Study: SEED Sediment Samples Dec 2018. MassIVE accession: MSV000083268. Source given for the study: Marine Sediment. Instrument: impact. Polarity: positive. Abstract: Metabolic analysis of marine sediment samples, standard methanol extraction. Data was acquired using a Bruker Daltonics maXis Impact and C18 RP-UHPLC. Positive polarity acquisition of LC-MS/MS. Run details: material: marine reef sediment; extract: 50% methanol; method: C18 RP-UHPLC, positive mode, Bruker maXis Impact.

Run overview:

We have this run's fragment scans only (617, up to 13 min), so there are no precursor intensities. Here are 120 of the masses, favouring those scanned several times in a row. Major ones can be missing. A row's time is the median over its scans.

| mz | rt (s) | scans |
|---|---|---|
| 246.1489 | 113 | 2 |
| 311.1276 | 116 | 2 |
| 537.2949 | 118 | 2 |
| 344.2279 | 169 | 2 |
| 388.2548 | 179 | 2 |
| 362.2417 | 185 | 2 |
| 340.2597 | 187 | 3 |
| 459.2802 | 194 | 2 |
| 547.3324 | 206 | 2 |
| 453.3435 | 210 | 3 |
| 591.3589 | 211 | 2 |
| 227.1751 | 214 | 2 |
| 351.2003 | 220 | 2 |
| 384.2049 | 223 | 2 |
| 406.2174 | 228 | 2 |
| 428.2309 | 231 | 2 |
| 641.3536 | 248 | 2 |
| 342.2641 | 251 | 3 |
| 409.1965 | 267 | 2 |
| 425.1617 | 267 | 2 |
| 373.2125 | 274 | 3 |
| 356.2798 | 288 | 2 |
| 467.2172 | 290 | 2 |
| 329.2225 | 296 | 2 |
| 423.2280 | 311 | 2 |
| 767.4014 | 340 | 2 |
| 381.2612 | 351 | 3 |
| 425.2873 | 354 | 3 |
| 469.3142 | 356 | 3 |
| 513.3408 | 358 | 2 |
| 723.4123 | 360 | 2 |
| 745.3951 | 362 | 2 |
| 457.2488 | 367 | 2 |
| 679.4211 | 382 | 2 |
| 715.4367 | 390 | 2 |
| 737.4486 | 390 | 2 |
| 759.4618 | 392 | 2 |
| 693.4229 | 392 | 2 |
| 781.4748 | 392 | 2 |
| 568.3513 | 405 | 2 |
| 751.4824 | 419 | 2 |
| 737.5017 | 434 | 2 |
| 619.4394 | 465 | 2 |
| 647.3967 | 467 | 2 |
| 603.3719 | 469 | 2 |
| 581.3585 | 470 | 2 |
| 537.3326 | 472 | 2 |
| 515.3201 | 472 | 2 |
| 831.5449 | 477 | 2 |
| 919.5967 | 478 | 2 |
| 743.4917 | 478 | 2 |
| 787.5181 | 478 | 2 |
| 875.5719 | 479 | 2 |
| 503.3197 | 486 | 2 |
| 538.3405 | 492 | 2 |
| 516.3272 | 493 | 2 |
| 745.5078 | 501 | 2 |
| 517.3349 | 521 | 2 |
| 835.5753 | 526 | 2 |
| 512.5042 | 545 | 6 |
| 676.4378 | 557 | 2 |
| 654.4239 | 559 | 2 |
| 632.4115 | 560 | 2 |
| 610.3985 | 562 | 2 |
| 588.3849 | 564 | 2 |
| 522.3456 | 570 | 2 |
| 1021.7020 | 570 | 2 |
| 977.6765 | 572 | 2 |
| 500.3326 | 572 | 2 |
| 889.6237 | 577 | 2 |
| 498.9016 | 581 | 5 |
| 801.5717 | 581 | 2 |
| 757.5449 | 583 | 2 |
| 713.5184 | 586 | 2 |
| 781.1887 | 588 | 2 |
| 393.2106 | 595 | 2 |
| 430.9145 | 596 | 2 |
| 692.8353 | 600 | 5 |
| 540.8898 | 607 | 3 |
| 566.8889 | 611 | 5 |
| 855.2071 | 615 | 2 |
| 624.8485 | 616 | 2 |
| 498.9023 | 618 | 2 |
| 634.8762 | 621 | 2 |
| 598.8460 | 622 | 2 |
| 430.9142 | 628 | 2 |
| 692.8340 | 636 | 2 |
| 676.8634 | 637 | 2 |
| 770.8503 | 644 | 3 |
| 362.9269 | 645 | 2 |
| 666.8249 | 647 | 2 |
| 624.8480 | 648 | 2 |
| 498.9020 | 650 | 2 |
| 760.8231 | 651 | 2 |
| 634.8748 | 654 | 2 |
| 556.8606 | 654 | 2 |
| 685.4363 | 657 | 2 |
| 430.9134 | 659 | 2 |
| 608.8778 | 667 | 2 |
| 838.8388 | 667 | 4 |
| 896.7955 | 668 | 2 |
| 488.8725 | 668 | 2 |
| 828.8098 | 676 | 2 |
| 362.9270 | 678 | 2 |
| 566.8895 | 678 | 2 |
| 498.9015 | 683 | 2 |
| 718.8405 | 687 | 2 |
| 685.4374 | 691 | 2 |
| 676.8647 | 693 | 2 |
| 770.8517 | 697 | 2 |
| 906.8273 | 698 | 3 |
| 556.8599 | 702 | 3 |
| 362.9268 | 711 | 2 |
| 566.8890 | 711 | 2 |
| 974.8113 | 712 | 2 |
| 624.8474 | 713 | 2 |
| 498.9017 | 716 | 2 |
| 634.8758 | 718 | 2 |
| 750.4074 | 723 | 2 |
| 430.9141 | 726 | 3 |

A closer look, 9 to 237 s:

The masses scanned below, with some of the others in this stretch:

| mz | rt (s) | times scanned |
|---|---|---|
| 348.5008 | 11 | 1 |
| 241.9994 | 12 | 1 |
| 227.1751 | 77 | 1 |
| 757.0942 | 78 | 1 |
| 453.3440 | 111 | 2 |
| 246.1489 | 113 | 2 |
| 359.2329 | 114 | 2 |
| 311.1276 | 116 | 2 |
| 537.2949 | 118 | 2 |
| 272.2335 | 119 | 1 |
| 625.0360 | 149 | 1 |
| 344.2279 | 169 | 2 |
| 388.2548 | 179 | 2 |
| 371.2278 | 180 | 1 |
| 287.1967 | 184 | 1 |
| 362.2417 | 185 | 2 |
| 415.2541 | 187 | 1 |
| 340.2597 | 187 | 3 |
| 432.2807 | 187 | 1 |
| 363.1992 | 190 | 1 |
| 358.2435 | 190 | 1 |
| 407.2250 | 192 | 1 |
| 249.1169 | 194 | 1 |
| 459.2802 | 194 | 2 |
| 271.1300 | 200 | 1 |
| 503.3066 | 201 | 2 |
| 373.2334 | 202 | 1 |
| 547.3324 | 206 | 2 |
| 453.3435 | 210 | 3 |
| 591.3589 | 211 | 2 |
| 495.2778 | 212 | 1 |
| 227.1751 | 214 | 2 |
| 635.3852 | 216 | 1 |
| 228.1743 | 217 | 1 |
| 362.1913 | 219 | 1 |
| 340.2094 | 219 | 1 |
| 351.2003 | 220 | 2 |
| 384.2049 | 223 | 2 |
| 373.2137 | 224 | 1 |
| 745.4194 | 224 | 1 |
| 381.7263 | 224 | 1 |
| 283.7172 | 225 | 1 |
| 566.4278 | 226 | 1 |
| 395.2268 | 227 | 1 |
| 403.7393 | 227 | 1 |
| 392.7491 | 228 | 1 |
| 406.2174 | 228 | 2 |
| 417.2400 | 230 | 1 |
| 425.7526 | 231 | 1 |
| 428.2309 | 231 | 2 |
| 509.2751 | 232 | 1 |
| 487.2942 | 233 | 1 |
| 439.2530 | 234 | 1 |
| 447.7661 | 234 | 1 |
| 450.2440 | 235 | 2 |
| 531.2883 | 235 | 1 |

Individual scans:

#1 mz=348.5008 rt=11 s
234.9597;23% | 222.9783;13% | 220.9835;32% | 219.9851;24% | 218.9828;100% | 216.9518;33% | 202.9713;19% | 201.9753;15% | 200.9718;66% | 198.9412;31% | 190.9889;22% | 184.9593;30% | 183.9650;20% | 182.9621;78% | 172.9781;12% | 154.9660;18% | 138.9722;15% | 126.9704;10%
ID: Reads as inorganic or metal-containing ion.

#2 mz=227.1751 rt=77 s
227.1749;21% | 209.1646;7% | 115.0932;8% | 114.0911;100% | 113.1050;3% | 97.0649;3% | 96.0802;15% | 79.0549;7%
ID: The ion is C12H23N2O2+.
Peak assignments:
  79.0549 = C6H7+ (C6H16N2O2 lost)
  96.0802 = C6H10N+ (C6H13NO2 lost)
  114.0911 = C6H12NO+ (C6H11NO lost)
  209.1646 = C12H21N2O+ (H2O lost)
  227.1749 = C12H23N2O2+ precursor

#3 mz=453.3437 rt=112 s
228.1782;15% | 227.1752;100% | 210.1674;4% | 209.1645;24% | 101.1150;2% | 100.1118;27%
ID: The ion is C24H45N4O4+.
Peak assignments:
  100.1118 = C6H14N+
  209.1645 = C12H21N2O+
  227.1752 = C12H23N2O2+

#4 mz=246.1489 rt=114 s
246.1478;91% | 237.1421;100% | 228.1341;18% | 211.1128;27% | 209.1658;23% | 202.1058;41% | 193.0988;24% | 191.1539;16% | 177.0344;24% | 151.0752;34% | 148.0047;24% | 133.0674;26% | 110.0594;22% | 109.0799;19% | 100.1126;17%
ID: Tentative composition C15H20NO2+. A better scan would help confirm this. Some main peaks are unassigned, so the spectrum may be mixed.

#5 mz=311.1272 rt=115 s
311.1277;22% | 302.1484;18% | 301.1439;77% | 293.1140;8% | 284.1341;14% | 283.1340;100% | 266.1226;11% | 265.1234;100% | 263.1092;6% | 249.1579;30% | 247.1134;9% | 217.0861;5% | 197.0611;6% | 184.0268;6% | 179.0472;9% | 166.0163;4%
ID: Tentative composition C19H19O4+. May be an in-source fragment.

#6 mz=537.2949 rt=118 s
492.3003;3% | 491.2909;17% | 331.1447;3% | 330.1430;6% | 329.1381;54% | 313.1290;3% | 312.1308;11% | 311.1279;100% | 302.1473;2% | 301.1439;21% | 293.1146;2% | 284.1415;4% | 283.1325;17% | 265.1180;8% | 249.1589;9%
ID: Ranked ion formulas (unconfirmed): C31H41N2O6+ 0.39.

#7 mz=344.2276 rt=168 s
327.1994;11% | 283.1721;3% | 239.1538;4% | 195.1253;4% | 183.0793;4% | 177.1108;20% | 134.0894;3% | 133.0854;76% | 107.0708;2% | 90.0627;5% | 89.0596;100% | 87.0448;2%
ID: [M+NH4]+ of C14H30O8: heptaethylene glycol, OCCOCCOCCOCCOCCOCCOCCO. Class: Organooxygen compounds.
Chance of each structure for C14H30O8 [M+NH4]+:
  heptaethylene glycol, OCCOCCOCCOCCOCCOCCOCCO 0.96
  none of these 0.04
Peak assignments:
  89.0596 = C4H9O2+ from *CCOCCO
  133.0854 = C6H13O3+ from *CCOCCOCCO

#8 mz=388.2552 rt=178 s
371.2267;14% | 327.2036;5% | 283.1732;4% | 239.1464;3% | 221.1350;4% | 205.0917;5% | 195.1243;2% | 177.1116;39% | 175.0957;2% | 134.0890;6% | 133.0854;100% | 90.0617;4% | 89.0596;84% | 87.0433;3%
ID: Likely Octaethylene glycol, OCCOCCOCCOCCOCCOCCOCCOCCO (C16H34O9, [M+NH4]+). Class: Organooxygen compounds.
Chance of each structure for C16H34O9 [M+NH4]+:
  Octaethylene glycol, OCCOCCOCCOCCOCCOCCOCCOCCO 0.89
  none of these 0.11
Peak assignments:
  89.0596 = C4H9O2+ from *CCOCCO
  133.0854 = C6H13O3+ from *CCOCCOCCO
  177.1116 = C8H17O4+ from *CCOCCOCCOCCO
  371.2267 = C16H35O9+ (NH3 lost)

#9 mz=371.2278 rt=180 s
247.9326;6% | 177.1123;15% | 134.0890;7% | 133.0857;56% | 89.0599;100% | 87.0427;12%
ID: Appears at about the same time as scan 8, and the two masses fit one molecule, C16H34O9, as [M+NH4]+ there and [M+H]+ here. [M+H]+ of C16H34O9: Octaethylene glycol, OCCOCCOCCOCCOCCOCCOCCOCCO. Class: Organooxygen compounds.
Chance of each structure for C16H34O9 [M+H]+:
  Octaethylene glycol, OCCOCCOCCOCCOCCOCCOCCOCCO 0.92
  none of these 0.08
Peak assignments:
  89.0599 = C4H9O2+ from *CCOCCO
  133.0857 = C6H13O3+ from *CCOCCOCCO
  177.1123 = C8H17O4+ from *CCOCCOCCOCCO

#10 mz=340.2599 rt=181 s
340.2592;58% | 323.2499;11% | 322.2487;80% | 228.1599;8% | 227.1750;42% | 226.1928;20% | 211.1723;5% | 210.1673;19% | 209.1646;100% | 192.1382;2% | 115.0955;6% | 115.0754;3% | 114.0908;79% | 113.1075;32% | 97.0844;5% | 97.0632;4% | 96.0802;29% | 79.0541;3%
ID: Likely O=C1CCCCCNC(=O)CCCCCNC(=O)CCCCCN1 (C18H33N3O3, [M+H]+). Class: Lactams.
Chance of each structure for C18H33N3O3 [M+H]+:
  O=C1CCCCCNC(=O)CCCCCNC(=O)CCCCCN1 0.74
  none of these 0.26
Peak assignments:
  96.0802 = C6H10N+
  113.1075 = C6H13N2+
  114.0908 = C6H12NO+
  209.1646 = C12H21N2O+ (C6H13NO2 lost)
  227.1750 = C12H23N2O2+ (C6H11NO lost)
  228.1599 = C12H22NO3+ (C6H12N2 lost)
  322.2487 = C18H32N3O2+ (H2O lost)
  340.2592 = C18H34N3O3+ precursor

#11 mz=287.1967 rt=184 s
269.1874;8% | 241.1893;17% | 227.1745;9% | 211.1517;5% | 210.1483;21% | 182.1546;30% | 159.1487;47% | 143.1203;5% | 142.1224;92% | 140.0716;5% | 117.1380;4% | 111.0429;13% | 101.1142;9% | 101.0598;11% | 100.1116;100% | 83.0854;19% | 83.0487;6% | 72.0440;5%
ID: Ion C14H27N2O4+, likely [M+H]+ of C14H26N2O4; structure open. Class: Fatty Acyls.
Chance of each structure for C14H26N2O4 [M+H]+:
  CC(=O)NCCCCCCNC(=O)CCCCC(=O)O (in silico) 0.23
  none of these 0.77
Peak assignments:
  72.0440 = C3H6NO+
  83.0487 = C5H7O+
  83.0854 = C6H11+
  100.1116 = C6H14N+ (C8H13NO4 lost)
  101.0598 = C5H9O2+ (C9H18N2O2 lost)
  111.0429 = C6H7O2+ (C8H20N2O2 lost)
  117.1380 = C6H17N2+ (C8H10O4 lost)
  142.1224 = C8H16NO+ (C6H11NO3 lost)
  159.1487 = C8H19N2O+ (C6H8O3 lost)
  182.1546 = C11H20NO+ (C3H7NO3 lost)
  210.1483 = C12H20NO2+ (C2H7NO2 lost)
  227.1745 = C12H23N2O2+ (C2H4O2 lost)

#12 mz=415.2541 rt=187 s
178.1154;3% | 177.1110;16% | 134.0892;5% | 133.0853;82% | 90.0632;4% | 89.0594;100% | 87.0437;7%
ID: Tentative: Nonaethylene glycol (C18H38O10, [M+H]+), OCCOCCOCCOCCOCCOCCOCCOCCOCCO, or a close isomer. Compound class: Organooxygen compounds.
Peak assignments:
  87.0437 = C4H7O2+
  89.0594 = C4H9O2+
  133.0853 = C6H13O3+
  177.1110 = C8H17O4+

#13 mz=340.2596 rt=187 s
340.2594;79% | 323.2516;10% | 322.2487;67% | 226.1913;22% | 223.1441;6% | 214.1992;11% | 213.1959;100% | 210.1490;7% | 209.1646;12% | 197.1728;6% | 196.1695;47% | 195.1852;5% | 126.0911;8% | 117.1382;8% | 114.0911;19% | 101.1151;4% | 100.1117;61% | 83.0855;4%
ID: Ion C18H34N3O3+, likely [M+H]+ of C18H33N3O3; structure open.
Chance of each structure for C18H33N3O3 [M+H]+:
  O=C1CCCCCNC(=O)CCCCC(=O)NCCCCCCN1 (in silico) 0.17
  O=C1CCCCCNC(=O)CCCCCNC(=O)CCCCCN1 0.12
  none of these 0.71
Peak assignments:
  83.0855 = C6H11+
  100.1117 = C6H14N+
  114.0911 = C6H12NO+
  117.1382 = C6H17N2+
  126.0911 = C7H12NO+
  195.1852 = C12H23N2+ (C6H11NO3 lost)
  196.1695 = C12H22NO+ (C6H12N2O2 lost)
  209.1646 = C12H21N2O+ (C6H13NO2 lost)
  210.1490 = C12H20NO2+ (C6H14N2O lost)
  213.1959 = C12H25N2O+ (C6H9NO2 lost)
  223.1441 = C12H19N2O2+ (C6H15NO lost)
  226.1913 = C12H24N3O+ (C6H10O2 lost)
  322.2487 = C18H32N3O2+ (H2O lost)
  340.2594 = C18H34N3O3+ precursor

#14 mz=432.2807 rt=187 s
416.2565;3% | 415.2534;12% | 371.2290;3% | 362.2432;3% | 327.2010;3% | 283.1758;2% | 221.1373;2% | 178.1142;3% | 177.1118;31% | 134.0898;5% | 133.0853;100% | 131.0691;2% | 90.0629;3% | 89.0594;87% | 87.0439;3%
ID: Comes out with scan 12, and together they fit one molecule, C18H38O10, as [M+H]+ there and [M+NH4]+ here. Likely Nonaethylene glycol, OCCOCCOCCOCCOCCOCCOCCOCCOCCO (C18H38O10, [M+NH4]+). Class: Organooxygen compounds.
Chance of each structure for C18H38O10 [M+NH4]+:
  Nonaethylene glycol, OCCOCCOCCOCCOCCOCCOCCOCCOCCO 0.88
  none of these 0.12
Peak assignments:
  89.0594 = C4H9O2+ from *CCOCCO
  133.0853 = C6H13O3+ from *CCOCCOCCO
  177.1118 = C8H17O4+ from *CCOCCOCCOCCO
  415.2534 = C18H39O10+ (NH3 lost)

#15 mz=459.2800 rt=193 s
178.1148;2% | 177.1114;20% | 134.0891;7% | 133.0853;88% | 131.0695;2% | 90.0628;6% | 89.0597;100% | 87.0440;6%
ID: Tentative: decaethylene glycol (C20H42O11, [M+H]+), OCCOCCOCCOCCOCCOCCOCCOCCOCCOCCO, or a close isomer. (Organic oxygen compounds > Organooxygen compounds).
Peak assignments:
  87.0440 = C4H7O2+
  89.0597 = C4H9O2+
  131.0695 = C6H11O3+
  133.0853 = C6H13O3+
  177.1114 = C8H17O4+

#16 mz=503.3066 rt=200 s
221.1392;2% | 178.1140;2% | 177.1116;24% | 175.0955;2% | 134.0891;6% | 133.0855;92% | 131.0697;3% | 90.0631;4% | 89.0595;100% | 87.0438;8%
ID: [M+H]+, C22H46O12, OCCOCCOCCOCCOCCOCCOCCOCCOCCOCCOCCO, undecaethylene glycol [level 2] Isomers are not excluded.
Peak assignments:
  87.0438 = C4H7O2+
  89.0595 = C4H9O2+ from *CCOCCO
  131.0697 = C6H11O3+
  133.0855 = C6H13O3+ from *CCOCCOCCO
  175.0955 = C8H15O4+
  177.1116 = C8H17O4+ from *CCOCCOCCOCCO

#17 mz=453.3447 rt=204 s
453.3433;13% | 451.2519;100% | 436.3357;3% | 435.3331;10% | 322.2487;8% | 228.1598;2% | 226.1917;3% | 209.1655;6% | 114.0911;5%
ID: Tentative composition C24H45N4O4+. Some main peaks are unassigned, so the spectrum may be mixed.

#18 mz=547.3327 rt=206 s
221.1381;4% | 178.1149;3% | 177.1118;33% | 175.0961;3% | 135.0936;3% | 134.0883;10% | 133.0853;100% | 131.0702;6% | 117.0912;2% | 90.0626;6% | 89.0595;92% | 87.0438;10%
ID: [M+H]+ of C24H50O13; best candidate, uncertain: dodecaethylene glycol, OCCOCCOCCOCCOCCOCCOCCOCCOCCOCCOCCOCCO. Class: Organooxygen compounds.
Chance of each structure for C24H50O13 [M+H]+:
  dodecaethylene glycol, OCCOCCOCCOCCOCCOCCOCCOCCOCCOCCOCCOCCO 0.69
  none of these 0.31
Peak assignments:
  87.0438 = C4H7O2+
  89.0595 = C4H9O2+
  131.0702 = C6H11O3+
  133.0853 = C6H13O3+
  177.1118 = C8H17O4+
  221.1381 = C10H21O5+

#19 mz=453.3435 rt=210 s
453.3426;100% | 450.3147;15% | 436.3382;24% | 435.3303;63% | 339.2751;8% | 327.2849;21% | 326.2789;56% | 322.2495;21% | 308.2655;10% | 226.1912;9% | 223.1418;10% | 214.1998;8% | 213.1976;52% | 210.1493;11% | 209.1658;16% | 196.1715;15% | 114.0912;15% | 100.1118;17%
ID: Ion C24H45N4O4+, likely [M+H]+ of C24H44N4O4; structure open.

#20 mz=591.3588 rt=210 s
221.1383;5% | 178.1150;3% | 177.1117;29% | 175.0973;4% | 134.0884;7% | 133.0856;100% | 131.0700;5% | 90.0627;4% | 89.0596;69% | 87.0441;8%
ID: [M+H]+ of HO-PEG13-OH (C26H54O14); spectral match. OCCOCCOCCOCCOCCOCCOCCOCCOCCOCCOCCOCCOCCO Stereochemistry is not determined.
Peak assignments:
  87.0441 = C4H7O2+
  89.0596 = C4H9O2+ from *CCOCCO
  131.0700 = C6H11O3+
  133.0856 = C6H13O3+ from *CCOCCOCCO
  177.1117 = C8H17O4+ from *CCOCCOCCOCCO
  221.1383 = C10H21O5+ from *CCOCCOCCOCCOCCO

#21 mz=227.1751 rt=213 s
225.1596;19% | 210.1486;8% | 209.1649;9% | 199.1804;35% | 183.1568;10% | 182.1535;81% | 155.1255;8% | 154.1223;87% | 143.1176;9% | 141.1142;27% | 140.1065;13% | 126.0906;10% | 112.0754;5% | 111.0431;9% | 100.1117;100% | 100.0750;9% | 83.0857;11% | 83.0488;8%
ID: The ion is C12H23N2O2+.
Peak assignments:
  83.0488 = C5H7O+ (C7H16N2O lost)
  83.0857 = C6H11+ (C6H12N2O2 lost)
  100.0750 = C5H10NO+ (C7H13NO lost)
  100.1117 = C6H14N+ (C6H9NO2 lost)
  111.0431 = C6H7O2+ (C6H16N2 lost)
  112.0754 = C6H10NO+ (C6H13NO lost)
  126.0906 = C7H12NO+ (C5H11NO lost)
  140.1065 = C8H14NO+ (C4H9NO lost)
  143.1176 = C7H15N2O+ (C5H8O lost)
  154.1223 = C9H16NO+ (C3H7NO lost)
  182.1535 = C11H20NO+ (CH3NO lost)
  199.1804 = C11H23N2O+ (CO lost)
  209.1649 = C12H21N2O+ (H2O lost)
  210.1486 = C12H20NO2+ (NH3 lost)

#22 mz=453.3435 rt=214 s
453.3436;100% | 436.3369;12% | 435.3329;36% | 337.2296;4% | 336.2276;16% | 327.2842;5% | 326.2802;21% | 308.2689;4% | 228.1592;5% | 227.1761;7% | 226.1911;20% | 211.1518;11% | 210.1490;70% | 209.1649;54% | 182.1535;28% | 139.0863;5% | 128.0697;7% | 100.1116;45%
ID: The ion is C24H45N4O4+.
Peak assignments:
  100.1116 = C6H14N+
  128.0697 = C6H10NO2+
  139.0863 = C7H11N2O+
  182.1535 = C11H20NO+
  209.1649 = C12H21N2O+
  210.1490 = C12H20NO2+
  226.1911 = C12H24N3O+
  228.1592 = C12H22NO3+
  308.2689 = C18H34N3O+ (C6H11NO3 lost)
  326.2802 = C18H36N3O2+ (C6H9NO2 lost)
  336.2276 = C18H30N3O3+ (C6H15NO lost)
  435.3329 = C24H43N4O3+ (H2O lost)
  453.3436 = C24H45N4O4+ precursor

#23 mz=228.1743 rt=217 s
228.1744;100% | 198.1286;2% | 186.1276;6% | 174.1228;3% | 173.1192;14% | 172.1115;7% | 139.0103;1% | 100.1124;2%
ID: The ion is C16H22N+.
Peak assignments:
  100.1124 = C6H14N+ (C10H8 lost)
  172.1115 = C12H14N+ (C4H8 lost)
  173.1192 = C12H15N+•
  186.1276 = C13H16N+ (C3H6 lost)
  228.1744 = C16H22N+ precursor

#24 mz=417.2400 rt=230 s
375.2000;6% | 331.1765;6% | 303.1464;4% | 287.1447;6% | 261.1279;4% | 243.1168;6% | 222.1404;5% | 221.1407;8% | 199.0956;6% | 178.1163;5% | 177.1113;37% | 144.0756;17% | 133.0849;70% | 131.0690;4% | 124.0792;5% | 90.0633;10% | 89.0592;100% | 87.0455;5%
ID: Probably not a sample metabolite as such: magnesium adduct ion, MgC13H37N4O9+.

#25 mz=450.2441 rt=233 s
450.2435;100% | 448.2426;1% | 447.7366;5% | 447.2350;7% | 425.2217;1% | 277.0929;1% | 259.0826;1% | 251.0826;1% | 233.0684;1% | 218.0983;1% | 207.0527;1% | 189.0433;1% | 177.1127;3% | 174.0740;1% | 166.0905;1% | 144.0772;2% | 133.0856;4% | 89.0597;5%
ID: Low-mass fragments fit 133.0856 C6H13O3+, 89.0597 C4H9O2+.

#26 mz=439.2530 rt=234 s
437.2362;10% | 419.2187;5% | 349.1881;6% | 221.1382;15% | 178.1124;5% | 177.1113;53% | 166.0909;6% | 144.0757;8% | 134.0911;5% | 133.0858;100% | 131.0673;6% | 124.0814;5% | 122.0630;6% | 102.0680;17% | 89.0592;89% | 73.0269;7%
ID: Low-mass fragments fit 133.0858 C6H13O3+, 89.0592 C4H9O2+. Ranked ion formulas (unconfirmed): C20H39O10+ 0.28.

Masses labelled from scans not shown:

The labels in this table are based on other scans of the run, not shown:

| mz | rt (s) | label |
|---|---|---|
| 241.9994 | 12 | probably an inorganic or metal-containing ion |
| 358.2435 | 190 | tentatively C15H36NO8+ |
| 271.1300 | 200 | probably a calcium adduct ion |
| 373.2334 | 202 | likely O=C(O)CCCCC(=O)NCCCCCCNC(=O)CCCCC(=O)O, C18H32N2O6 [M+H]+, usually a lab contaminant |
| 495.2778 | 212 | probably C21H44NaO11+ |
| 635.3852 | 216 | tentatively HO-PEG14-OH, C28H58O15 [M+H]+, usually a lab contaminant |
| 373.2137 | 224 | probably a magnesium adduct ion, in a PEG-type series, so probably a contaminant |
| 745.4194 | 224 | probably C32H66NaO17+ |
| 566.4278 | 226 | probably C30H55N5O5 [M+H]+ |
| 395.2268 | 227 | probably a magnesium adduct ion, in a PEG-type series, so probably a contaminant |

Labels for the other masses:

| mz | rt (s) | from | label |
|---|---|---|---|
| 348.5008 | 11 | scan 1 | probably an inorganic or metal-containing ion |
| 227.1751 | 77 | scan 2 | C12H23N2O2+ |
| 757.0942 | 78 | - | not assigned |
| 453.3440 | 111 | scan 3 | C24H45N4O4+ |
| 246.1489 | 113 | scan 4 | tentatively C15H20NO2+ (the spectrum may be mixed) |
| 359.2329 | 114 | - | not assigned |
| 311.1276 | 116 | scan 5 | tentatively C19H19O4+ |
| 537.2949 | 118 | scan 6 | not assigned |
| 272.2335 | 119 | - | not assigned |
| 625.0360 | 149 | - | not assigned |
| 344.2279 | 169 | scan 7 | heptaethylene glycol, C14H30O8 [M+NH4]+, usually a lab contaminant |
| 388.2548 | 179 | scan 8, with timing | probably [M+NH4]+ of the molecule that gives 371.2278 (Octaethylene glycol), usually a lab contaminant |
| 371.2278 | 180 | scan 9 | Octaethylene glycol, C16H34O9 [M+H]+, usually a lab contaminant |
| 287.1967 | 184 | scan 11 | probably C14H26N2O4 [M+H]+ |
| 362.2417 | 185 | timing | probably [M+Na]+ of the molecule that gives 340.2597 (likely O=C1CCCCCNC(=O)CCCCCNC(=O)CCCCCN1), usually a lab contaminant |
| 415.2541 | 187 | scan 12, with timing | probably [M+H]+ of the molecule that gives 432.2807 (likely Nonaethylene glycol), usually a lab contaminant |
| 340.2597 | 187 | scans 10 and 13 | likely O=C1CCCCCNC(=O)CCCCCNC(=O)CCCCCN1, C18H33N3O3 [M+H]+, usually a lab contaminant |
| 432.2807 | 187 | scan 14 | likely Nonaethylene glycol, C18H38O10 [M+NH4]+, usually a lab contaminant |
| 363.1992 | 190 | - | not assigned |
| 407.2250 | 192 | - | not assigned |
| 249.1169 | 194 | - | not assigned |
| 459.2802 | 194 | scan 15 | tentatively decaethylene glycol or an isomer, C20H42O11 [M+H]+, usually a lab contaminant |
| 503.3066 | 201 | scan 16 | putatively undecaethylene glycol, C22H46O12 [M+H]+, usually a lab contaminant |
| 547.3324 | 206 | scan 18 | tentatively dodecaethylene glycol, C24H50O13 [M+H]+, usually a lab contaminant |
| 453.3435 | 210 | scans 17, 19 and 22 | probably C24H44N4O4 [M+H]+ |
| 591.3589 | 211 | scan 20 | putatively HO-PEG13-OH, C26H54O14 [M+H]+, usually a lab contaminant |
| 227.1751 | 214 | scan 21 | C12H23N2O2+ |
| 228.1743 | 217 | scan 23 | C16H22N+ |
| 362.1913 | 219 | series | likely a PEG-type polymer or detergent, in a series 44.026 Da apart in neutral mass |
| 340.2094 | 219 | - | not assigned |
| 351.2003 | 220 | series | likely a PEG-type polymer or detergent, in a series 44.026 Da apart in neutral mass |
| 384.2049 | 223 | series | likely a PEG-type polymer or detergent, in a series 44.026 Da apart in neutral mass |
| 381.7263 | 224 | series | likely a PEG-type polymer or detergent, in a series 44.026 Da apart in neutral mass |
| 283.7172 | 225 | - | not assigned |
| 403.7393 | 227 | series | likely a PEG-type polymer or detergent, in a series 44.026 Da apart in neutral mass |
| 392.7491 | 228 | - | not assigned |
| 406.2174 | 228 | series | likely a PEG-type polymer or detergent, in a series 44.026 Da apart in neutral mass |
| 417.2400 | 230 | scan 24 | probably a magnesium adduct ion, in a PEG-type series, so probably a contaminant |
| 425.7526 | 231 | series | likely a PEG-type polymer or detergent, in a series 44.026 Da apart in neutral mass |
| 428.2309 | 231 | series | likely a PEG-type polymer or detergent, in a series 44.026 Da apart in neutral mass |
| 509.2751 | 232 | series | likely a PEG-type polymer or detergent, in a series 44.026 Da apart in neutral mass |
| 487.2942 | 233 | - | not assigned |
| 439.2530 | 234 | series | likely a PEG-type polymer or detergent, in a series 44.026 Da apart in neutral mass |
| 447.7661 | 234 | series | likely a PEG-type polymer or detergent, in a series 44.026 Da apart in neutral mass |
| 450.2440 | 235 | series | likely a PEG-type polymer or detergent, in a series 44.026 Da apart in neutral mass |
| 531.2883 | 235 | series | likely a PEG-type polymer or detergent, in a series 44.026 Da apart in neutral mass |

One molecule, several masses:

- At 180 s, 2 masses probably come from one molecule, Octaethylene glycol (C16H34O9), usually a lab contaminant: 371.2278 [M+H]+ and 388.2548 [M+NH4]+.
- At 187 s, 2 masses probably come from one molecule, likely O=C1CCCCCNC(=O)CCCCCNC(=O)CCCCCN1 (C18H33N3O3), usually a lab contaminant: 340.2597 [M+H]+ and 362.2417 [M+Na]+.
- At 187 s, 2 masses probably come from one molecule, likely Nonaethylene glycol (C18H38O10), usually a lab contaminant: 432.2807 [M+NH4]+ and 415.2541 [M+H]+.